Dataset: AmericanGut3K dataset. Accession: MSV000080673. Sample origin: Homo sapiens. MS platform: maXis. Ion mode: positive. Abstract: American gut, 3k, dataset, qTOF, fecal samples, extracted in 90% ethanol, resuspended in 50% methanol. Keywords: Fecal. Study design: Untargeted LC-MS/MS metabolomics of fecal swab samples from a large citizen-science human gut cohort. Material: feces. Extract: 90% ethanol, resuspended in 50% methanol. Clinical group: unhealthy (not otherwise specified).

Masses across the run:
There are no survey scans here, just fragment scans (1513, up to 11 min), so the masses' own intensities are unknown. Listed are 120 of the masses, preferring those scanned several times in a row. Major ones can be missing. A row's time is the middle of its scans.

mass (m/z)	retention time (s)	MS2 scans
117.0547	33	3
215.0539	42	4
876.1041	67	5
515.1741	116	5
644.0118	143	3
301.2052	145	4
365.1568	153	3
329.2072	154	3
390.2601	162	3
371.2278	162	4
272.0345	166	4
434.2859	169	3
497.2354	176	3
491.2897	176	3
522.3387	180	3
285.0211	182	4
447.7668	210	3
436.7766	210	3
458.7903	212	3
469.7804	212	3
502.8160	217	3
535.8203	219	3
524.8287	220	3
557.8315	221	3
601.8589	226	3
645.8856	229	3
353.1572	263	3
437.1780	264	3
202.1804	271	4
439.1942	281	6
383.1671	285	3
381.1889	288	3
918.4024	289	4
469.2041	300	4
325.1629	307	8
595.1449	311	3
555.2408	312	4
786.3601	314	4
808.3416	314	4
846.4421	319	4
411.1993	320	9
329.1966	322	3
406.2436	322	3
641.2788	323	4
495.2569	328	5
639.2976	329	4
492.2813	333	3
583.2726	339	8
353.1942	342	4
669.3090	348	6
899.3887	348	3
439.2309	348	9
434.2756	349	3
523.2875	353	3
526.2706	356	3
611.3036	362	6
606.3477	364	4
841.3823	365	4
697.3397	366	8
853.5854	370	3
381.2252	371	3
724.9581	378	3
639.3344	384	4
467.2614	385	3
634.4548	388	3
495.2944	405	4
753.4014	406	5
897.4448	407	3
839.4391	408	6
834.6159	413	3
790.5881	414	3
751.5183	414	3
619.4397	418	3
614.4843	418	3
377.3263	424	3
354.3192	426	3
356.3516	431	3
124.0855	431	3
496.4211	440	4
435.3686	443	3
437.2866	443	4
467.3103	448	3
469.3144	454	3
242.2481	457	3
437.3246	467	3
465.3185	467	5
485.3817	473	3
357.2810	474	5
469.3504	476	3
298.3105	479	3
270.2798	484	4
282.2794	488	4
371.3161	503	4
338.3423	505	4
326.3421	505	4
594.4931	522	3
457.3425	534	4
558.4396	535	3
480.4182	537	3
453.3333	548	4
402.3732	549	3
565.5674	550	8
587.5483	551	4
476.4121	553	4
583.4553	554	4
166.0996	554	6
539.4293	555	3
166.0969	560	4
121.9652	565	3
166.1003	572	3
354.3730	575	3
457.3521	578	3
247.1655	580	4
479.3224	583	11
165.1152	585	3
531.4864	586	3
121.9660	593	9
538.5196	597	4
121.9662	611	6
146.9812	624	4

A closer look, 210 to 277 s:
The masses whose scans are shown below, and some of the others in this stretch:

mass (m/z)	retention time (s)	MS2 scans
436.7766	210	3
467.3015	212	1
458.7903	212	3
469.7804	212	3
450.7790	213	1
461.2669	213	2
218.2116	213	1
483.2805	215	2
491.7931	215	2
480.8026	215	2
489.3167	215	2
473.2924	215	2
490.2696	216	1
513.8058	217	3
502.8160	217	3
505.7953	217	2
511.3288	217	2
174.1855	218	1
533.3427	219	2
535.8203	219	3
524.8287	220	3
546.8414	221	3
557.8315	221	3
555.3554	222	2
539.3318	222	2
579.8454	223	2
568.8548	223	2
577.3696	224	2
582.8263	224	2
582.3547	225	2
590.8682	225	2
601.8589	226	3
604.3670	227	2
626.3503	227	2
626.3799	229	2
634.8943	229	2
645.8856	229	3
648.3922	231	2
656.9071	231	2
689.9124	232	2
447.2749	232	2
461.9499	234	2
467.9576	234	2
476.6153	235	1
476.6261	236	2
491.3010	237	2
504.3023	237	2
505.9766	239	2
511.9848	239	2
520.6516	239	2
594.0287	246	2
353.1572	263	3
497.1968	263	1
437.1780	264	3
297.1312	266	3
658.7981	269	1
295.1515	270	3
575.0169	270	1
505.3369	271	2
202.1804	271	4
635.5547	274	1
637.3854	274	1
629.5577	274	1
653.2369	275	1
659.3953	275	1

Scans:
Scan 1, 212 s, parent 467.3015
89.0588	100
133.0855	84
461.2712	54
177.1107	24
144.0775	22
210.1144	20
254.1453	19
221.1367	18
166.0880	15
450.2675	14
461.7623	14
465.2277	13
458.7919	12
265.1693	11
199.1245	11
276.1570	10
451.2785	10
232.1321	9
Tentative composition C26H43O7+. This scan alone may not settle the call. Confidence 0.68.

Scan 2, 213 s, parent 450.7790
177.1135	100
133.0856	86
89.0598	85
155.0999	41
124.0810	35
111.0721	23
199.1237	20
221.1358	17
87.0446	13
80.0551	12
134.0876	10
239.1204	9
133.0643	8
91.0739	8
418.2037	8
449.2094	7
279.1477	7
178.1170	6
Fragments with one fitting formula: 89.0598 C4H9O2+, 87.0446 C4H7O2+.

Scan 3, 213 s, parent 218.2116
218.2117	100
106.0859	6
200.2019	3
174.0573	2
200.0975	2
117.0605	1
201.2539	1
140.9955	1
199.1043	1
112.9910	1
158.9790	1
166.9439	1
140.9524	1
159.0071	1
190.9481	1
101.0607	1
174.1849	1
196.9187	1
Tentative composition C12H28NO2+.

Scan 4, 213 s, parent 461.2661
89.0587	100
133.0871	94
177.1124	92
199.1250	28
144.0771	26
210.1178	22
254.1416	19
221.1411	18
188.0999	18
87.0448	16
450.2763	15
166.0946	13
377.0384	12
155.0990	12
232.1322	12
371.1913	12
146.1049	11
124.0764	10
Fragments with one fitting formula: 124.0764 C7H10NO+, 89.0587 C4H9O2+, 87.0448 C4H7O2+.

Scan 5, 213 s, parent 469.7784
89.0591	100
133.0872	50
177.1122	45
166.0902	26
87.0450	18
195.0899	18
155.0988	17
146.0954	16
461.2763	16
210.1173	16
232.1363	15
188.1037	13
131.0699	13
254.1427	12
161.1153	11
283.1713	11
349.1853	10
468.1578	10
Fragments with one fitting formula: 146.0954 C10H12N+, 89.0591 C4H9O2+.

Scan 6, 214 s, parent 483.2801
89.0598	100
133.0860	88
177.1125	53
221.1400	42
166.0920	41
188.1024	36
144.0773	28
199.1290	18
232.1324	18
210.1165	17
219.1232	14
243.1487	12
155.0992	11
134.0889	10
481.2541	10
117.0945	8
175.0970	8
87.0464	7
Fragments with one fitting formula: 133.0860 C6H13O3+, 89.0598 C4H9O2+.

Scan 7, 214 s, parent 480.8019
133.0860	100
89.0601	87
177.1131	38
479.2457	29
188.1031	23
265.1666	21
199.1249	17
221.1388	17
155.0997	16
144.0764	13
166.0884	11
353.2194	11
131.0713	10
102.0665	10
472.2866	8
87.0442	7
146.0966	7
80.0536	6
Fragments with one fitting formula: 146.0966 C10H12N+, 133.0860 C6H13O3+, 89.0601 C4H9O2+, 87.0442 C4H7O2+.

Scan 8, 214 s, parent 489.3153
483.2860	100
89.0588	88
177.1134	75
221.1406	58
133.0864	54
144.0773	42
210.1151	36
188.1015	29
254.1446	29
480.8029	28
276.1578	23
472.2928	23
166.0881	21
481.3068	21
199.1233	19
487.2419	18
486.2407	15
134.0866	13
Fragments with one fitting formula: 133.0864 C6H13O3+, 89.0588 C4H9O2+.

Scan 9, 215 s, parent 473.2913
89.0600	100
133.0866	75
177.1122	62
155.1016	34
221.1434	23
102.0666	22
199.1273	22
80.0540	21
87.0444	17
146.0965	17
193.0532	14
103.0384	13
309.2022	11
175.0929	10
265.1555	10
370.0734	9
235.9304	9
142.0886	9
Fragments with one fitting formula: 146.0965 C10H12N+, 133.0866 C6H13O3+, 103.0384 C4H7O3+, 89.0600 C4H9O2+, 87.0444 C4H7O2+.

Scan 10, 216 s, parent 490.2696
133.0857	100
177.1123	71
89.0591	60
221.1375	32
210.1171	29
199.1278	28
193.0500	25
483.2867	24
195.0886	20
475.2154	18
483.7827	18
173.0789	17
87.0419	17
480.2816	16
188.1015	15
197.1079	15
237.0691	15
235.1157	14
Fragments with one fitting formula: 89.0591 C4H9O2+.

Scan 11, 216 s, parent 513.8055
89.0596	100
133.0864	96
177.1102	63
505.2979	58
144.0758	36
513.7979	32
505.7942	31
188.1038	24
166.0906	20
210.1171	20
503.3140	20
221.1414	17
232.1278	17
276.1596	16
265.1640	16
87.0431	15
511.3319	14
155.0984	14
Fragments with one fitting formula: 144.0758 C5H10N3O2+, 133.0864 C6H13O3+, 89.0596 C4H9O2+, 87.0431 C4H7O2+.

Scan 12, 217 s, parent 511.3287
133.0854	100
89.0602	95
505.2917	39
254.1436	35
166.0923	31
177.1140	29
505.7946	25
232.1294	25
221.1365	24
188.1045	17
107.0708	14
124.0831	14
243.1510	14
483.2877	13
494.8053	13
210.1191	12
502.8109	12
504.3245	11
Tentative composition C28H47O8+. This scan alone may not settle the call. Much of the strong signal is not assigned to this ion.

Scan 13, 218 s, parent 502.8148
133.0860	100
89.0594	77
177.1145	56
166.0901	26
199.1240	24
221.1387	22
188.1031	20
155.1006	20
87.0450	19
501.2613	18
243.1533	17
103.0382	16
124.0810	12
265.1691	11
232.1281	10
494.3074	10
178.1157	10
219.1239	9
Fragments with one fitting formula: 133.0860 C6H13O3+, 103.0382 C4H7O3+, 89.0594 C4H9O2+.

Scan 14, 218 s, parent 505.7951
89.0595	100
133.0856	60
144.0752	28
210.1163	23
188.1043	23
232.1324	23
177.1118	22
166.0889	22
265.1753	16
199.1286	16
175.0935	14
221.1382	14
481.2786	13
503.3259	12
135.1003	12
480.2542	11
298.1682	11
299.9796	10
Fragments with one fitting formula: 135.1003 C6H15O3+, 89.0595 C4H9O2+.

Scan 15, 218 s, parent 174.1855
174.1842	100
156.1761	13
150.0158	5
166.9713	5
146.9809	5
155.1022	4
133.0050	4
Tentative composition C10H24NO+.

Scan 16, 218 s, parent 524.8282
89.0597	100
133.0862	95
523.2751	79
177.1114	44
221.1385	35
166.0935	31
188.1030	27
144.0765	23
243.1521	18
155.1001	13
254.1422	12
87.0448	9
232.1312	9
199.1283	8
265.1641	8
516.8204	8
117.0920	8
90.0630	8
Fragments with one fitting formula: 133.0862 C6H13O3+, 89.0597 C4H9O2+, 87.0448 C4H7O2+.

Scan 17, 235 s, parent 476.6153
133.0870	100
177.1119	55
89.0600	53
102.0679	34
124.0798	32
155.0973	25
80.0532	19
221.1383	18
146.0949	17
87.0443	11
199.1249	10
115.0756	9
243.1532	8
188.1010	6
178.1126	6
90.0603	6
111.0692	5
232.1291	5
Fragments with one fitting formula: 115.0756 C6H11O2+, 89.0600 C4H9O2+, 87.0443 C4H7O2+.

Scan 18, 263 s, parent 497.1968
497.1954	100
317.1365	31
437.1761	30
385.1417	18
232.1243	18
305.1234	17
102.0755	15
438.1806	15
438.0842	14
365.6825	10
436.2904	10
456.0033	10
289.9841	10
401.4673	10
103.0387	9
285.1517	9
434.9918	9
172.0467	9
Neutral losses: C2H4O2 to 437.1761. Fragments with one fitting formula: 103.0387 C4H7O3+.

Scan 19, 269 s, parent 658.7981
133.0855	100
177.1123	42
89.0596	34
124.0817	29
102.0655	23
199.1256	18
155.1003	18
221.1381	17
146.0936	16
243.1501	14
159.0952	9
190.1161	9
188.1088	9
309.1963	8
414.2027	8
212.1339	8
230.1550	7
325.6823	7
Fragments with one fitting formula: 102.0655 C3H8N3O+, 89.0596 C4H9O2+.

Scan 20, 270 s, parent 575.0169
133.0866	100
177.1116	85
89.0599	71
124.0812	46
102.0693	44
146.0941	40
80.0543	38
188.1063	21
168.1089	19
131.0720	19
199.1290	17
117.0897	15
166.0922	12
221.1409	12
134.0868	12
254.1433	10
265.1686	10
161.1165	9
Fragments with one fitting formula: 133.0866 C6H13O3+, 89.0599 C4H9O2+.

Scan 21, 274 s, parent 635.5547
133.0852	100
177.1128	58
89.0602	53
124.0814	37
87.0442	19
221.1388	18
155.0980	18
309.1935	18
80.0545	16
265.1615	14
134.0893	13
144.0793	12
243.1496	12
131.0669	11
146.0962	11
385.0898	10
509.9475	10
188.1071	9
Fragments with one fitting formula: 146.0962 C10H12N+, 89.0602 C4H9O2+, 87.0442 C4H7O2+.

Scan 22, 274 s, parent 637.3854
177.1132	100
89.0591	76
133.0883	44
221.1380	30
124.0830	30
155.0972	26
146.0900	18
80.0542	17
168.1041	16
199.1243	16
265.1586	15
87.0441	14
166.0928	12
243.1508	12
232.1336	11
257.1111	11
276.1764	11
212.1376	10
Fragments with one fitting formula: 89.0591 C4H9O2+, 87.0441 C4H7O2+.

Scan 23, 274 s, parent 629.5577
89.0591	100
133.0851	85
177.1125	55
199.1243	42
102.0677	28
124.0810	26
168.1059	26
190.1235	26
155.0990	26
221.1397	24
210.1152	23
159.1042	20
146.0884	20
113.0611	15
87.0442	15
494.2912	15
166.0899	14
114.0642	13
Fragments with one fitting formula: 89.0591 C4H9O2+, 87.0442 C4H7O2+.

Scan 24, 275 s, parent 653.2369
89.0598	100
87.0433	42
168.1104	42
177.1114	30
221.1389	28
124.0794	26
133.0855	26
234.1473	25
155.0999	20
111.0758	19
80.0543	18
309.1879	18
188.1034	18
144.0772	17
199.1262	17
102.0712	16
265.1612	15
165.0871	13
Fragments with one fitting formula: 89.0598 C4H9O2+, 87.0433 C4H7O2+.

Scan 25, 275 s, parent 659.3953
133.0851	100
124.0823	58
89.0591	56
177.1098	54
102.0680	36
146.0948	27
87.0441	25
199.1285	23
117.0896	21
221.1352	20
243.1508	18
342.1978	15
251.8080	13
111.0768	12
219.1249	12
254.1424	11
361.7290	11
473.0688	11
Fragments with one fitting formula: 89.0591 C4H9O2+, 87.0441 C4H7O2+.

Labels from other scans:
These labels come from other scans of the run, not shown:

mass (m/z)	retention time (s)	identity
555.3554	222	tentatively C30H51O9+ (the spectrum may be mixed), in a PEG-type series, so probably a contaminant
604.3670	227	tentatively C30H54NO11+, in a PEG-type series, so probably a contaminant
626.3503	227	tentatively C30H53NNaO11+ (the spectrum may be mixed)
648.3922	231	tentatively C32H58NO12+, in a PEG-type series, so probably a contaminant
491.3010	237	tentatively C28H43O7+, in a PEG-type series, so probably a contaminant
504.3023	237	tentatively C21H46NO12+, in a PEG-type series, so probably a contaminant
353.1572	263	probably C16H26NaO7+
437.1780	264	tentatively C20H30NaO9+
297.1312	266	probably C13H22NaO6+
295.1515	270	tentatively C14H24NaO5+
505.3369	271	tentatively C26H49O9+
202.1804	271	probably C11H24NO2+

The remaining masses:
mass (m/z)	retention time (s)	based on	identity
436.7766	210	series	probably an ethoxylated polymer, one of a series 44.026 Da apart in neutral mass
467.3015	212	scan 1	tentatively C26H43O7+, in a PEG-type series, so probably a contaminant
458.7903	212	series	probably an ethoxylated polymer, one of a series 44.026 Da apart in neutral mass
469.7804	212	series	probably an ethoxylated polymer, one of a series 44.026 Da apart in neutral mass
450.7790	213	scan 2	unassigned
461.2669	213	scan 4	unassigned
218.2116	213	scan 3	tentatively C12H28NO2+
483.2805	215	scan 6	unassigned
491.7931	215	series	probably an ethoxylated polymer, one of a series 44.026 Da apart in neutral mass
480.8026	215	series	probably an ethoxylated polymer, one of a series 44.026 Da apart in neutral mass
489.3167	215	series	probably an ethoxylated polymer, one of a series 44.026 Da apart in neutral mass
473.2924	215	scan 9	unassigned
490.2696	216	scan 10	unassigned
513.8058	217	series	probably an ethoxylated polymer, one of a series 44.026 Da apart in neutral mass
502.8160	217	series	probably an ethoxylated polymer, one of a series 44.026 Da apart in neutral mass
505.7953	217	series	probably an ethoxylated polymer, one of a series 44.026 Da apart in neutral mass
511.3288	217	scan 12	tentatively C28H47O8+ (the spectrum may be mixed), in a PEG-type series, so probably a contaminant
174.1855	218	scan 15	tentatively C10H24NO+
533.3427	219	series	probably an ethoxylated polymer, one of a series 44.026 Da apart in neutral mass
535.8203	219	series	probably an ethoxylated polymer, one of a series 44.026 Da apart in neutral mass
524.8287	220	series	probably an ethoxylated polymer, one of a series 44.026 Da apart in neutral mass
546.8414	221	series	probably an ethoxylated polymer, one of a series 44.026 Da apart in neutral mass
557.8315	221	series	probably an ethoxylated polymer, one of a series 44.026 Da apart in neutral mass
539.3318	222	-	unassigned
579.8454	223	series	probably an ethoxylated polymer, one of a series 44.026 Da apart in neutral mass
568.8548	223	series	probably an ethoxylated polymer, one of a series 44.026 Da apart in neutral mass
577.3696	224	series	probably an ethoxylated polymer, one of a series 44.026 Da apart in neutral mass
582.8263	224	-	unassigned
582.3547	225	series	probably an ethoxylated polymer, one of a series 44.026 Da apart in neutral mass
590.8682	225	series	probably an ethoxylated polymer, one of a series 44.026 Da apart in neutral mass
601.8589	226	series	probably an ethoxylated polymer, one of a series 44.026 Da apart in neutral mass
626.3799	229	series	probably an ethoxylated polymer, one of a series 44.026 Da apart in neutral mass
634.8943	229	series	probably an ethoxylated polymer, one of a series 44.026 Da apart in neutral mass
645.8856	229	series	probably an ethoxylated polymer, one of a series 44.026 Da apart in neutral mass
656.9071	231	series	probably an ethoxylated polymer, one of a series 44.026 Da apart in neutral mass
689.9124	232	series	probably an ethoxylated polymer, one of a series 44.026 Da apart in neutral mass
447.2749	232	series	probably an ethoxylated polymer, one of a series 44.026 Da apart in neutral mass
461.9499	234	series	probably an ethoxylated polymer, one of a series 44.026 Da apart in neutral mass
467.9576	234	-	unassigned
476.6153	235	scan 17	unassigned
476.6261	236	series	probably an ethoxylated polymer, one of a series 44.026 Da apart in neutral mass
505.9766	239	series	probably an ethoxylated polymer, one of a series 44.026 Da apart in neutral mass
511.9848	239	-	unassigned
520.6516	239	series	probably an ethoxylated polymer, one of a series 44.026 Da apart in neutral mass
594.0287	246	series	probably an ethoxylated polymer, one of a series 44.026 Da apart in neutral mass
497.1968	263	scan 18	unassigned
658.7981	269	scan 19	unassigned
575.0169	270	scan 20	unassigned
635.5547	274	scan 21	unassigned
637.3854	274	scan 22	unassigned
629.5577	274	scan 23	unassigned
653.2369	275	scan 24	unassigned
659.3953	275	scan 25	unassigned